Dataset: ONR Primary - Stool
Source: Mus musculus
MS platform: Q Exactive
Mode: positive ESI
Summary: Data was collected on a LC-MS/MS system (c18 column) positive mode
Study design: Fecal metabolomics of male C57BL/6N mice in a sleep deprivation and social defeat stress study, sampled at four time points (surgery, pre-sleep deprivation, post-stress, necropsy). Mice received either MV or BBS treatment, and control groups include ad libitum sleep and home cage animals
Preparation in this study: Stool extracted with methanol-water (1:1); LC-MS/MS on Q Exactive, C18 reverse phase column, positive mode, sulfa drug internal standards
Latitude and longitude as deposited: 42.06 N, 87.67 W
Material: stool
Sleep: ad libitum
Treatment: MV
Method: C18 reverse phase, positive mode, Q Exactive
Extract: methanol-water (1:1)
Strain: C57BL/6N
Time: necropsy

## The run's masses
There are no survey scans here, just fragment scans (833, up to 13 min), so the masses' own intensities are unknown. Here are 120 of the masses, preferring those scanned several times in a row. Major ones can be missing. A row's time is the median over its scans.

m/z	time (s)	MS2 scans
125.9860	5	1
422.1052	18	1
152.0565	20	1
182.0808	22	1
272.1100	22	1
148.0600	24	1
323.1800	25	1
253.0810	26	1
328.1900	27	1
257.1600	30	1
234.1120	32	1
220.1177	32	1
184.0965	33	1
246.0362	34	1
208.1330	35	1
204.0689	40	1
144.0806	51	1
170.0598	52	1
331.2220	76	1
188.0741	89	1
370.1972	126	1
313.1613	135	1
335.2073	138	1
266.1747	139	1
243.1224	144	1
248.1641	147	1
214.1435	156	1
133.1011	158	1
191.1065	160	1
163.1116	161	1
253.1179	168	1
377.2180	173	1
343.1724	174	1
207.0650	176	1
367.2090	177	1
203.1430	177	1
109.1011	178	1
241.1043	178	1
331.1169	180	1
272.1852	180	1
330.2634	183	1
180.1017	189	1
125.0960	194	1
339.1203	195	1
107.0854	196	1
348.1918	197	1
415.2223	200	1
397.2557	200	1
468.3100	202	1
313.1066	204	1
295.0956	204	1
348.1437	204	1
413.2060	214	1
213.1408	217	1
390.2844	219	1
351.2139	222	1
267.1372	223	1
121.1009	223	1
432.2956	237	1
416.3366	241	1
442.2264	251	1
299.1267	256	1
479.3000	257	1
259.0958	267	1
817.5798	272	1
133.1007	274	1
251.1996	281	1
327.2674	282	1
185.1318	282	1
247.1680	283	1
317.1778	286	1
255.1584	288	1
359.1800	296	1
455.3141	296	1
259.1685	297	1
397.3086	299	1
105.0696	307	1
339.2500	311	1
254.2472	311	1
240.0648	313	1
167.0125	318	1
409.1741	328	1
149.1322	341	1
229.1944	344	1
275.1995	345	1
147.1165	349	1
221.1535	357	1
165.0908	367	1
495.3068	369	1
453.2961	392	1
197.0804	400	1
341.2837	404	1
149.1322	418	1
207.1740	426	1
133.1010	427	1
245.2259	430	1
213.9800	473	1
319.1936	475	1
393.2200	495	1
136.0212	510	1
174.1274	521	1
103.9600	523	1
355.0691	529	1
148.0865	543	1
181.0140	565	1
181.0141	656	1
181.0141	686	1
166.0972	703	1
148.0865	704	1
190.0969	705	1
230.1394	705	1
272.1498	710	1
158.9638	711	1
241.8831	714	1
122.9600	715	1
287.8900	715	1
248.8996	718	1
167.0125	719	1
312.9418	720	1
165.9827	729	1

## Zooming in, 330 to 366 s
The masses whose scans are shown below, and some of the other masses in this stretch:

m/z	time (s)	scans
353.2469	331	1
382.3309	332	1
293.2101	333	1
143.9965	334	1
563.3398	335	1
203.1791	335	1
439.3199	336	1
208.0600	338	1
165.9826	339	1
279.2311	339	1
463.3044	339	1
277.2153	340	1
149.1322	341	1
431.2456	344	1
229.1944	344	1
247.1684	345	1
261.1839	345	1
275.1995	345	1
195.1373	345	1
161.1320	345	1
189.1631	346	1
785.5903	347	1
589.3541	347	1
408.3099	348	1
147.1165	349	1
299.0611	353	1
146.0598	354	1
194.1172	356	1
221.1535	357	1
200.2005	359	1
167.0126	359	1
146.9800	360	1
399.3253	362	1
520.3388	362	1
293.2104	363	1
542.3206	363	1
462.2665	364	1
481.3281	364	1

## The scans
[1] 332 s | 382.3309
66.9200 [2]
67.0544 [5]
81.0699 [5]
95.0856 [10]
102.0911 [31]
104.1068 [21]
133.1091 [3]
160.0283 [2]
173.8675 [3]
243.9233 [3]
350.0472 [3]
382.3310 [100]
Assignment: Ion formula C23H44NO3+; adduct and structure open. (p = 1.00). Class: Fatty Acyls.
Annotated peaks: 382.3310 C23H44NO3+ precursor | 104.1068 C5H14NO+ | 102.0911 C5H12NO+ | 95.0856 C7H11+ | 81.0699 C6H9+ | 67.0544 C5H7+

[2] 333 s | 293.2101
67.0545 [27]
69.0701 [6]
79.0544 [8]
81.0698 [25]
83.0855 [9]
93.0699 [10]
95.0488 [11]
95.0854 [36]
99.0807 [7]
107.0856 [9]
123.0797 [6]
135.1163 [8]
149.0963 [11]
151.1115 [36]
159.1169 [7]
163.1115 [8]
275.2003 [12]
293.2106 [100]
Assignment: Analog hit: FA 18:2;O | [M+H-H2O]+ | delta +13.9793 | +O -H2. That gives C18H29O3+. The link is tentative.
Annotated peaks: 293.2106 C18H29O3+ precursor | 275.2003 C18H27O2+ loss of H2O | 163.1115 C11H15O+ loss of C7H14O2 | 159.1169 C12H15+ loss of C6H14O3 | 151.1115 C10H15O+ loss of C8H14O2 | 149.0963 C10H13O+ loss of C8H16O2 | 135.1163 C10H15+ loss of C8H14O3 | 123.0797 C8H11O+ loss of C10H18O2 | 107.0856 C8H11+ loss of C10H18O3 | 99.0807 C6H11O+ loss of C12H18O2 | 95.0854 C7H11+ loss of C11H18O3 | 95.0488 C6H7O+ loss of C12H22O2 | 93.0699 C7H9+ | 83.0855 C6H11+ | 81.0698 C6H9+ | 79.0544 C6H7+ | 69.0701 C5H9+ | 67.0545 C5H7+

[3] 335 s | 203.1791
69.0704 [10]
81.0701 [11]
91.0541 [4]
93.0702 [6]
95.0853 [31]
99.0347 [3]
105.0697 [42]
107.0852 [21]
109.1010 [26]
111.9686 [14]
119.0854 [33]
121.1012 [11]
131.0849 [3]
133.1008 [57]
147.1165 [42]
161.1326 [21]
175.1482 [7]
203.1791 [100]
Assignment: Ion formula C15H23+; adduct and structure open. (p = 1.00).
Annotated peaks: 203.1791 C15H23+ precursor | 175.1482 C13H19+ loss of C2H4 | 161.1326 C12H17+ loss of C3H6 | 147.1165 C11H15+ loss of C4H8 | 133.1008 C10H13+ loss of C5H10 | 131.0849 C10H11+ loss of C5H12 | 121.1012 C9H13+ loss of C6H10 | 119.0854 C9H11+ loss of C6H12 | 109.1010 C8H13+ loss of C7H10 | 107.0852 C8H11+ loss of C7H12 | 105.0697 C8H9+ loss of C7H14 | 95.0853 C7H11+ loss of C8H12 | 93.0702 C7H9+ loss of C8H14 | 91.0541 C7H7+ loss of C8H16 | 81.0701 C6H9+ loss of C9H14 | 69.0704 C5H9+ loss of C10H14

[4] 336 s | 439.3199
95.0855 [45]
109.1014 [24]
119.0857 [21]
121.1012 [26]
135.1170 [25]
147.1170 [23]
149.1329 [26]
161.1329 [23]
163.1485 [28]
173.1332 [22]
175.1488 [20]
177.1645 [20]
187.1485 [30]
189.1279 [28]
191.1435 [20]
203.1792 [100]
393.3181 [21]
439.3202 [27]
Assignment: Ion formula C29H43O3+; adduct and structure open. (p = 0.99).
Annotated peaks: 439.3202 C29H43O3+ precursor | 203.1792 C15H23+ | 191.1435 C13H19O+ | 189.1279 C13H17O+ | 187.1485 C14H19+ | 177.1645 C13H21+ | 175.1488 C13H19+ | 173.1332 C13H17+ | 163.1485 C12H19+ | 161.1329 C12H17+ | 149.1329 C11H17+ | 147.1170 C11H15+ | 135.1170 C10H15+ | 121.1012 C9H13+ | 119.0857 C9H11+ | 109.1014 C8H13+ | 95.0855 C7H11+

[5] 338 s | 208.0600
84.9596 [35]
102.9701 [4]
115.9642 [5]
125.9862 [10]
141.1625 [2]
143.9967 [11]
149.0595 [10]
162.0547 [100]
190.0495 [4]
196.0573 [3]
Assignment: C10H10NO4+; most likely C10H9NO4 as [M+H]+. No structure assigned. (p = 0.94).
Annotated peaks: 190.0495 C10H8NO3+ loss of H2O | 162.0547 C9H8NO2+ loss of CH2O2 | 149.0595 C9H9O2+ loss of CHNO2
Candidates for C10H9NO4 [M+H]+, with the chance of each: 2-(6-hydroxy-2-oxo-1,3-dihydroindol-3-yl)acetic acid, O=C(O)CC1C(=O)Nc2cc(O)ccc21: 0.09 | 2-(7-hydroxy-2-oxo-1,3-dihydroindol-3-yl)acetic acid, O=C(O)CC1C(=O)Nc2c(O)cccc21: 0.06 | 2-(5-hydroxy-2-oxo-1,3-dihydroindol-3-yl)acetic acid, O=C(O)CC1C(=O)Nc2ccc(O)cc21 (in silico): 0.04 | 2-(5,6-dihydroxy-1H-indol-3-yl)acetic acid, O=C(O)Cc1c[nH]c2cc(O)c(O)cc12: 0.03 | not listed: 0.78

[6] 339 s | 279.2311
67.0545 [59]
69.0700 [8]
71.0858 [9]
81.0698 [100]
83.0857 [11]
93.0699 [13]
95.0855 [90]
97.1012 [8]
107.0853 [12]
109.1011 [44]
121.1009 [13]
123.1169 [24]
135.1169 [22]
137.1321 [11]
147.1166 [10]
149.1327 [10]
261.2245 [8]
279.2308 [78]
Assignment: Ion formula C18H31O2+; adduct and structure open. (p = 1.00).
Annotated peaks: 279.2308 C18H31O2+ precursor | 149.1327 C11H17+ loss of C7H14O2 | 147.1166 C11H15+ loss of C7H16O2 | 137.1321 C10H17+ loss of C8H14O2 | 135.1169 C10H15+ loss of C8H16O2 | 123.1169 C9H15+ loss of C9H16O2 | 121.1009 C9H13+ loss of C9H18O2 | 109.1011 C8H13+ loss of C10H18O2 | 107.0853 C8H11+ loss of C10H20O2 | 97.1012 C7H13+ loss of C11H18O2 | 95.0855 C7H11+ loss of C11H20O2 | 93.0699 C7H9+ loss of C11H22O2 | 83.0857 C6H11+ loss of C12H20O2 | 81.0698 C6H9+ loss of C12H22O2 | 71.0858 C5H11+ | 69.0700 C5H9+ | 67.0545 C5H7+

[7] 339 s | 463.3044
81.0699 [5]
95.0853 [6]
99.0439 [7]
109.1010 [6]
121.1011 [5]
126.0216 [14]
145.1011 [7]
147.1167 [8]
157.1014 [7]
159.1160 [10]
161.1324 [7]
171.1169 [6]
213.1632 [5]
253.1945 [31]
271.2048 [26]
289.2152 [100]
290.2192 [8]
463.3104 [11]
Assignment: C27H43O6+; most likely C27H42O6 as [M+H]+. No structure assigned. (p = 0.94).
Annotated peaks: 289.2152 C19H29O2+ loss of C8H14O4 | 271.2048 C19H27O+ loss of C8H16O5 | 253.1945 C19H25+ | 213.1632 C16H21+ | 171.1169 C13H15+ | 161.1324 C12H17+ | 159.1160 C12H15+ | 157.1014 C12H13+ | 147.1167 C11H15+ | 145.1011 C11H13+ | 121.1011 C9H13+ | 109.1010 C8H13+ | 99.0439 C5H7O2+ | 95.0853 C7H11+ | 81.0699 C6H9+

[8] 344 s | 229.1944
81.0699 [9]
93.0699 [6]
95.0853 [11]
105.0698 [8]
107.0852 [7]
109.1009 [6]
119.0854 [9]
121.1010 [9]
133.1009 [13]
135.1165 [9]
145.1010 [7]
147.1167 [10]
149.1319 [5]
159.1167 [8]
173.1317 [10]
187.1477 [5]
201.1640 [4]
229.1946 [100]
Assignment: Ion formula C17H25+; adduct and structure open. (p = 0.99).
Annotated peaks: 229.1946 C17H25+ precursor | 201.1640 C15H21+ loss of C2H4 | 187.1477 C14H19+ loss of C3H6 | 173.1317 C13H17+ loss of C4H8 | 159.1167 C12H15+ loss of C5H10 | 149.1319 C11H17+ loss of C6H8 | 147.1167 C11H15+ loss of C6H10 | 145.1010 C11H13+ loss of C6H12 | 135.1165 C10H15+ loss of C7H10 | 133.1009 C10H13+ loss of C7H12 | 121.1010 C9H13+ loss of C8H12 | 119.0854 C9H11+ loss of C8H14 | 109.1009 C8H13+ loss of C9H12 | 107.0852 C8H11+ loss of C9H14 | 105.0698 C8H9+ loss of C9H16 | 95.0853 C7H11+ loss of C10H14 | 93.0699 C7H9+ loss of C10H16 | 81.0699 C6H9+ loss of C11H16

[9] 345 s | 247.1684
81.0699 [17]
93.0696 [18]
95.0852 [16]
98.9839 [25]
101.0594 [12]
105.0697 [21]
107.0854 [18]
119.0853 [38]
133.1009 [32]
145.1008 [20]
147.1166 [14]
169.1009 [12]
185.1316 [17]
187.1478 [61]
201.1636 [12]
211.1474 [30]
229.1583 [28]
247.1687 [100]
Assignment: Ion formula C16H23O2+; adduct and structure open. Possibly formed in the source. (p = 1.00).
Annotated peaks: 247.1687 C16H23O2+ precursor | 229.1583 C16H21O+ loss of H2O | 211.1474 C16H19+ loss of 2 H2O | 201.1636 C15H21+ loss of CH2O2 | 187.1478 C14H19+ loss of C2H4O2 | 185.1316 C14H17+ loss of C2H6O2 | 169.1009 C13H13+ | 147.1166 C11H15+ loss of C5H8O2 | 145.1008 C11H13+ loss of C5H10O2 | 133.1009 C10H13+ loss of C6H10O2 | 119.0853 C9H11+ loss of C7H12O2 | 107.0854 C8H11+ loss of C8H12O2 | 105.0697 C8H9+ loss of C8H14O2 | 101.0594 C5H9O2+ loss of C11H14 | 95.0852 C7H11+ loss of C9H12O2 | 93.0696 C7H9+ loss of C9H14O2 | 81.0699 C6H9+ loss of C10H14O2

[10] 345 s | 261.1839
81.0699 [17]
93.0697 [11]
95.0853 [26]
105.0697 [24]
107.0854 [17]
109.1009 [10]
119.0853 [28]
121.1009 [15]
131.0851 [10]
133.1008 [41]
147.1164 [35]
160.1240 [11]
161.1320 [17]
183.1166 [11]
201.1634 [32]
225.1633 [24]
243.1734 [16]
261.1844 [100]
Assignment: Ion formula C17H25O2+; adduct and structure open. Possibly formed in the source. (p = 1.00).
Annotated peaks: 261.1844 C17H25O2+ precursor | 243.1734 C17H23O+ loss of H2O | 225.1633 C17H21+ loss of 2 H2O | 201.1634 C15H21+ loss of C2H4O2 | 183.1166 C14H15+ | 161.1320 C12H17+ loss of C5H8O2 | 160.1240 C12H16+• | 147.1164 C11H15+ loss of C6H10O2 | 133.1008 C10H13+ loss of C7H12O2 | 131.0851 C10H11+ loss of C7H14O2 | 121.1009 C9H13+ loss of C8H12O2 | 119.0853 C9H11+ loss of C8H14O2 | 109.1009 C8H13+ loss of C9H12O2 | 107.0854 C8H11+ loss of C9H14O2 | 105.0697 C8H9+ loss of C9H16O2 | 95.0853 C7H11+ loss of C10H14O2 | 93.0697 C7H9+ loss of C10H16O2 | 81.0699 C6H9+ loss of C11H16O2

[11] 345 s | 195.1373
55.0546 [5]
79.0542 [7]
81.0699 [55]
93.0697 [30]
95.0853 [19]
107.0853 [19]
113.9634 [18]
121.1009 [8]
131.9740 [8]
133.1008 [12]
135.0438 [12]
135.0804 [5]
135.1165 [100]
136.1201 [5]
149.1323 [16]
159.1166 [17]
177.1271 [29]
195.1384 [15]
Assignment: Ion formula C12H19O2+; adduct and structure open. (p = 1.00).
Annotated peaks: 195.1384 C12H19O2+ precursor | 177.1271 C12H17O+ loss of H2O | 159.1166 C12H15+ loss of 2 H2O | 149.1323 C11H17+ loss of CH2O2 | 135.1165 C10H15+ loss of C2H4O2 | 135.0804 C9H11O+ loss of C3H8O | 133.1008 C10H13+ loss of C2H6O2 | 121.1009 C9H13+ loss of C3H6O2 | 107.0853 C8H11+ loss of C4H8O2 | 95.0853 C7H11+ loss of C5H8O2 | 93.0697 C7H9+ loss of C5H10O2 | 81.0699 C6H9+ loss of C6H10O2 | 79.0542 C6H7+ loss of C6H12O2 | 55.0546 C4H7+ loss of C8H12O2

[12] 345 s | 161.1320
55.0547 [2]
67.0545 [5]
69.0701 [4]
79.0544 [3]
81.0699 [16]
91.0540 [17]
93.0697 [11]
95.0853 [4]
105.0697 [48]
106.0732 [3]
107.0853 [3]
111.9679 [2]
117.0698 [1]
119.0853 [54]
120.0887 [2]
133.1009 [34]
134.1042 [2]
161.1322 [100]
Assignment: Ion formula C12H17+; adduct and structure open. Possibly formed in the source. (p = 0.99).
Annotated peaks: 161.1322 C12H17+ precursor | 133.1009 C10H13+ loss of C2H4 | 119.0853 C9H11+ loss of C3H6 | 107.0853 C8H11+ loss of C4H6 | 105.0697 C8H9+ loss of C4H8 | 95.0853 C7H11+ loss of C5H6 | 93.0697 C7H9+ loss of C5H8 | 91.0540 C7H7+ loss of C5H10 | 81.0699 C6H9+ loss of C6H8 | 79.0544 C6H7+ loss of C6H10 | 69.0701 C5H9+ loss of C7H8 | 67.0545 C5H7+ loss of C7H10

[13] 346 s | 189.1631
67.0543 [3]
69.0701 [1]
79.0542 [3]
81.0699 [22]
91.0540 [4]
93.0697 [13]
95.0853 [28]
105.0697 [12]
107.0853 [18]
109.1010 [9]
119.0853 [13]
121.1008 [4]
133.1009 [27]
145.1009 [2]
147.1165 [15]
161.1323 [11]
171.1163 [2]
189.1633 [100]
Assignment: Ion formula C14H21+; adduct and structure open. (p = 1.00).
Annotated peaks: 189.1633 C14H21+ precursor | 161.1323 C12H17+ loss of C2H4 | 147.1165 C11H15+ loss of C3H6 | 145.1009 C11H13+ loss of C3H8 | 133.1009 C10H13+ loss of C4H8 | 121.1008 C9H13+ loss of C5H8 | 119.0853 C9H11+ loss of C5H10 | 109.1010 C8H13+ loss of C6H8 | 107.0853 C8H11+ loss of C6H10 | 105.0697 C8H9+ loss of C6H12 | 95.0853 C7H11+ loss of C7H10 | 93.0697 C7H9+ loss of C7H12 | 91.0540 C7H7+ loss of C7H14 | 81.0699 C6H9+ loss of C8H12 | 79.0542 C6H7+ loss of C8H14 | 67.0543 C5H7+ loss of C9H14

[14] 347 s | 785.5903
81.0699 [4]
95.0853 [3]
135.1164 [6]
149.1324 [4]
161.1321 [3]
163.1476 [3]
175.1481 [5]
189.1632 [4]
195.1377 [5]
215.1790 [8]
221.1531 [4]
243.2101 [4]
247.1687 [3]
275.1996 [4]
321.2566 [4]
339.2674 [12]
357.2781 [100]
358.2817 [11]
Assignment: Ion formula C48H81O8+; adduct and structure open. (p = 1.00).
Annotated peaks: 357.2781 C24H37O2+ | 339.2674 C24H35O+ | 321.2566 C24H33+ | 243.2101 C18H27+ | 221.1531 C14H21O2+ | 215.1790 C16H23+ | 195.1377 C12H19O2+ | 175.1481 C13H19+ | 149.1324 C11H17+ | 135.1164 C10H15+

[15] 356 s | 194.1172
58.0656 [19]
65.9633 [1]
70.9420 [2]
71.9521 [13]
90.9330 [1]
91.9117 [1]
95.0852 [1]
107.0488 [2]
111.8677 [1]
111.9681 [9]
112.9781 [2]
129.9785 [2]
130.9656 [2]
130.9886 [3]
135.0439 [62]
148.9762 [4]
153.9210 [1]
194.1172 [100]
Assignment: C11H16NO2+; most likely C11H16NO2 as [M]+. No structure assigned. (p = 0.80).
Annotated peaks: 194.1172 C11H16NO2+ precursor | 135.0439 C8H7O2+ loss of C3H9N | 58.0656 C3H8N+ loss of C8H8O2
Candidates for C11H16NO2 [M]+, with the chance of each: (4-carboxyphenyl)methyl-trimethylazanium, C[N+](C)(C)Cc1ccc(C(=O)O)cc1: 0.48 | (3-carboxyphenyl)methyl-trimethylazanium, C[N+](C)(C)Cc1cccc(C(=O)O)c1: 0.03 | not listed: 0.49

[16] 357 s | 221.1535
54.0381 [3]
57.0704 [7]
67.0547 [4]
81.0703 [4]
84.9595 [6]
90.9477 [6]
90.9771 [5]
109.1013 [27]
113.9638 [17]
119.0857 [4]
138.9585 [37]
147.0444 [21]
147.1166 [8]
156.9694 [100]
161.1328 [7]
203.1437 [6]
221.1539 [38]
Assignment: Ion formula C14H21O2+; adduct and structure open. A better scan would help confirm this. Some main peaks are unassigned, so the spectrum may be mixed.

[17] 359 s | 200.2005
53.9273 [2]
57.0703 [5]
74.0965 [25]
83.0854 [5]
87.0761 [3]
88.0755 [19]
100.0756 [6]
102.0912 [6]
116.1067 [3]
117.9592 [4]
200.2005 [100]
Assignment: C12H26NO+; most likely C12H25NO as [M+H]+. No structure assigned. (p = 0.96).
Annotated peaks: 200.2005 C12H26NO+ precursor | 116.1067 C6H14NO+ loss of C6H12 | 102.0912 C5H12NO+ loss of C7H14 | 100.0756 C5H10NO+ loss of C7H16 | 88.0755 C4H10NO+ loss of C8H16 | 83.0854 C6H11+ loss of C6H15NO | 74.0965 C4H12N+ loss of C8H14O | 57.0703 C4H9+ loss of C8H17NO
Candidates for C12H25NO [M+H]+, with the chance of each: N,N-diethyloctanamide, CCCCCCCC(=O)N(CC)CC: 0.23 | Dodecanamide, CCCCCCCCCCCC(N)=O: 0.04 | not listed: 0.73

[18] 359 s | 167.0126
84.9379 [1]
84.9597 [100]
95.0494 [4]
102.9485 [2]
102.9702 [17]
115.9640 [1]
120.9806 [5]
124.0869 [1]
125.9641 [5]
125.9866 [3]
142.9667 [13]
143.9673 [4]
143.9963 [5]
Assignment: Likely inorganic or metal-containing ion. (p = 0.80)

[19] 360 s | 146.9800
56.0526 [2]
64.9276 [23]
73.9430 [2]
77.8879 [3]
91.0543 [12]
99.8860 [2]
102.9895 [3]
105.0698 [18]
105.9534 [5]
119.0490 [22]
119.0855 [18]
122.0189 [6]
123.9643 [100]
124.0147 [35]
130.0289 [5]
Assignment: Likely inorganic or metal-containing ion. A better scan would help confirm this. (p = 0.78)

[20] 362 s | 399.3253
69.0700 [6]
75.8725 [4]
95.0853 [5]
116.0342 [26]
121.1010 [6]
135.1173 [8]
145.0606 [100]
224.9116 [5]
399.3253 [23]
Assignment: Ion formula C27H43O2+; adduct and structure open. A better scan would help confirm this. Some main peaks are unassigned, so the spectrum may be mixed.

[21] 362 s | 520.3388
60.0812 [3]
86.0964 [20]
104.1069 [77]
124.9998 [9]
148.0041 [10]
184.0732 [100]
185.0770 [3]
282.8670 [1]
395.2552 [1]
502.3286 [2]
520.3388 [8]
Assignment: LPC 18:2, C26H50NO7P, [M+H]+; lysophosphatidylcholine by its class-specific fragments. The chain is known only by its carbons and double bonds.
Annotated peaks: 520.3388 C26H51NO7P+ precursor | 184.0732 C5H15NO4P+ | 124.9998 C2H6O4P+ | 104.1069 C5H14NO+ | 86.0964 C5H12N+

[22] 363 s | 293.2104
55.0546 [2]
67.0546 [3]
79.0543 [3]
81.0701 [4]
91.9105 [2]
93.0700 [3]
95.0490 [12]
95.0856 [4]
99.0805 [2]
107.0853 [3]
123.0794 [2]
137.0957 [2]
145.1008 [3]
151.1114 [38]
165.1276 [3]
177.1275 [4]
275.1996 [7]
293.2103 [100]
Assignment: Ion formula C18H29O3+; adduct and structure open. (p = 1.00).
Annotated peaks: 293.2103 C18H29O3+ precursor | 275.1996 C18H27O2+ loss of H2O | 177.1275 C12H17O+ loss of C6H12O2 | 165.1276 C11H17O+ loss of C7H12O2 | 151.1114 C10H15O+ loss of C8H14O2 | 145.1008 C11H13+ loss of C7H16O3 | 137.0957 C9H13O+ loss of C9H16O2 | 123.0794 C8H11O+ loss of C10H18O2 | 107.0853 C8H11+ loss of C10H18O3 | 99.0805 C6H11O+ loss of C12H18O2 | 95.0856 C7H11+ loss of C11H18O3 | 95.0490 C6H7O+ loss of C12H22O2 | 93.0700 C7H9+ | 81.0701 C6H9+ | 79.0543 C6H7+ | 67.0546 C5H7+ | 55.0546 C4H7+

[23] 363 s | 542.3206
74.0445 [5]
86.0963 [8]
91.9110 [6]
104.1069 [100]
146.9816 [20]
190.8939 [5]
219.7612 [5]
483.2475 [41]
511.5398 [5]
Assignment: Appears at about the same time as scan 21, and together they fit one molecule, C26H50NO7P, as [M+H]+ there and [M+Na]+ here. The ion is then C26H50NNaO7P+.
Annotated peaks: 483.2475 C23H41NaO7P+ loss of C3H9N | 146.9816 C2H5NaO4P+ | 104.1069 C5H14NO+ | 86.0963 C5H12N+

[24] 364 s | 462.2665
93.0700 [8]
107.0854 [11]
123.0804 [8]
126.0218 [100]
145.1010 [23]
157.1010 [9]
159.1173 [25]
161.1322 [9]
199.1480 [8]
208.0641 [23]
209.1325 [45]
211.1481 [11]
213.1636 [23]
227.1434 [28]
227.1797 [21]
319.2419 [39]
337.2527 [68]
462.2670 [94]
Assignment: Tentative composition C26H40NO4S+. (p = 0.64).
Annotated peaks: 462.2670 C26H40NO4S+ precursor | 337.2527 C24H33O+ loss of C2H7NO3S | 319.2419 C24H31+ | 227.1797 C17H23+ | 227.1434 C16H19O+ | 213.1636 C16H21+ | 211.1481 C16H19+ | 209.1325 C16H17+ | 208.0641 C7H14NO4S+ | 199.1480 C15H19+ | 161.1322 C12H17+ | 159.1173 C12H15+ | 157.1010 C12H13+ | 145.1010 C11H13+ | 126.0218 C2H8NO3S+ | 123.0804 C8H11O+ | 107.0854 C8H11+ | 93.0700 C7H9+

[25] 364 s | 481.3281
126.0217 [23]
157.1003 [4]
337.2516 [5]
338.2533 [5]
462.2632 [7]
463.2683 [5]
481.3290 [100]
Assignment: Tentative composition C29H46NaO4+. This ion alone may not settle the call.

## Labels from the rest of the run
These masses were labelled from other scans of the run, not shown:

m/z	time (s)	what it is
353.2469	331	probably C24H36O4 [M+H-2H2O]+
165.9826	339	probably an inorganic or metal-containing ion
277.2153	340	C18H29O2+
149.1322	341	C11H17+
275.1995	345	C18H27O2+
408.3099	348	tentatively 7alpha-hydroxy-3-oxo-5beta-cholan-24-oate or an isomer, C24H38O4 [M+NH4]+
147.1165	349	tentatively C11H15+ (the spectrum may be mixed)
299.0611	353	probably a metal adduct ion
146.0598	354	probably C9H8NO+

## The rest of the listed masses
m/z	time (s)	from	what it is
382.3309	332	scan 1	C23H44NO3+
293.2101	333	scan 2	C18H29O3+
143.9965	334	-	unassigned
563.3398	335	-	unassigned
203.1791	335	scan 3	C15H23+
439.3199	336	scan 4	C29H43O3+
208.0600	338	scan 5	probably C10H9NO4 [M+H]+
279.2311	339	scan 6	C18H31O2+
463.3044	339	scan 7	probably C27H42O6 [M+H]+
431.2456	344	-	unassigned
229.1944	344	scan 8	C17H25+
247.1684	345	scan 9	C16H23O2+
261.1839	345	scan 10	C17H25O2+
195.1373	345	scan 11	C12H19O2+
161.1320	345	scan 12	C12H17+
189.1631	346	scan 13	C14H21+
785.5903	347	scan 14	C48H81O8+
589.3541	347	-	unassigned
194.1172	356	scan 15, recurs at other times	probably C11H16NO2 [M]+ (perhaps background, or a peak's tail)
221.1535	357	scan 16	probably C14H21O2+ (the spectrum may be mixed)
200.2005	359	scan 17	probably C12H25NO [M+H]+
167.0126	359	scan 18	probably an inorganic or metal-containing ion
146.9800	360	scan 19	probably an inorganic or metal-containing ion
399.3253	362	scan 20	probably C27H43O2+ (the spectrum may be mixed)
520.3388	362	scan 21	LPC 18:2, C26H50NO7P [M+H]+
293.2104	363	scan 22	C18H29O3+
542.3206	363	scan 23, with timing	probably [M+Na]+ of the molecule that gives 520.3388 (LPC 18:2)
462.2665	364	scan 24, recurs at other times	tentatively C26H40NO4S+ (perhaps background, or a peak's tail)
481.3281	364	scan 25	tentatively C29H46NaO4+

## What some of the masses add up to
- At 362 s, 2 masses probably come from one molecule, LPC 18:2 (C26H50NO7P): 520.3388 [M+H]+ and 542.3206 [M+Na]+.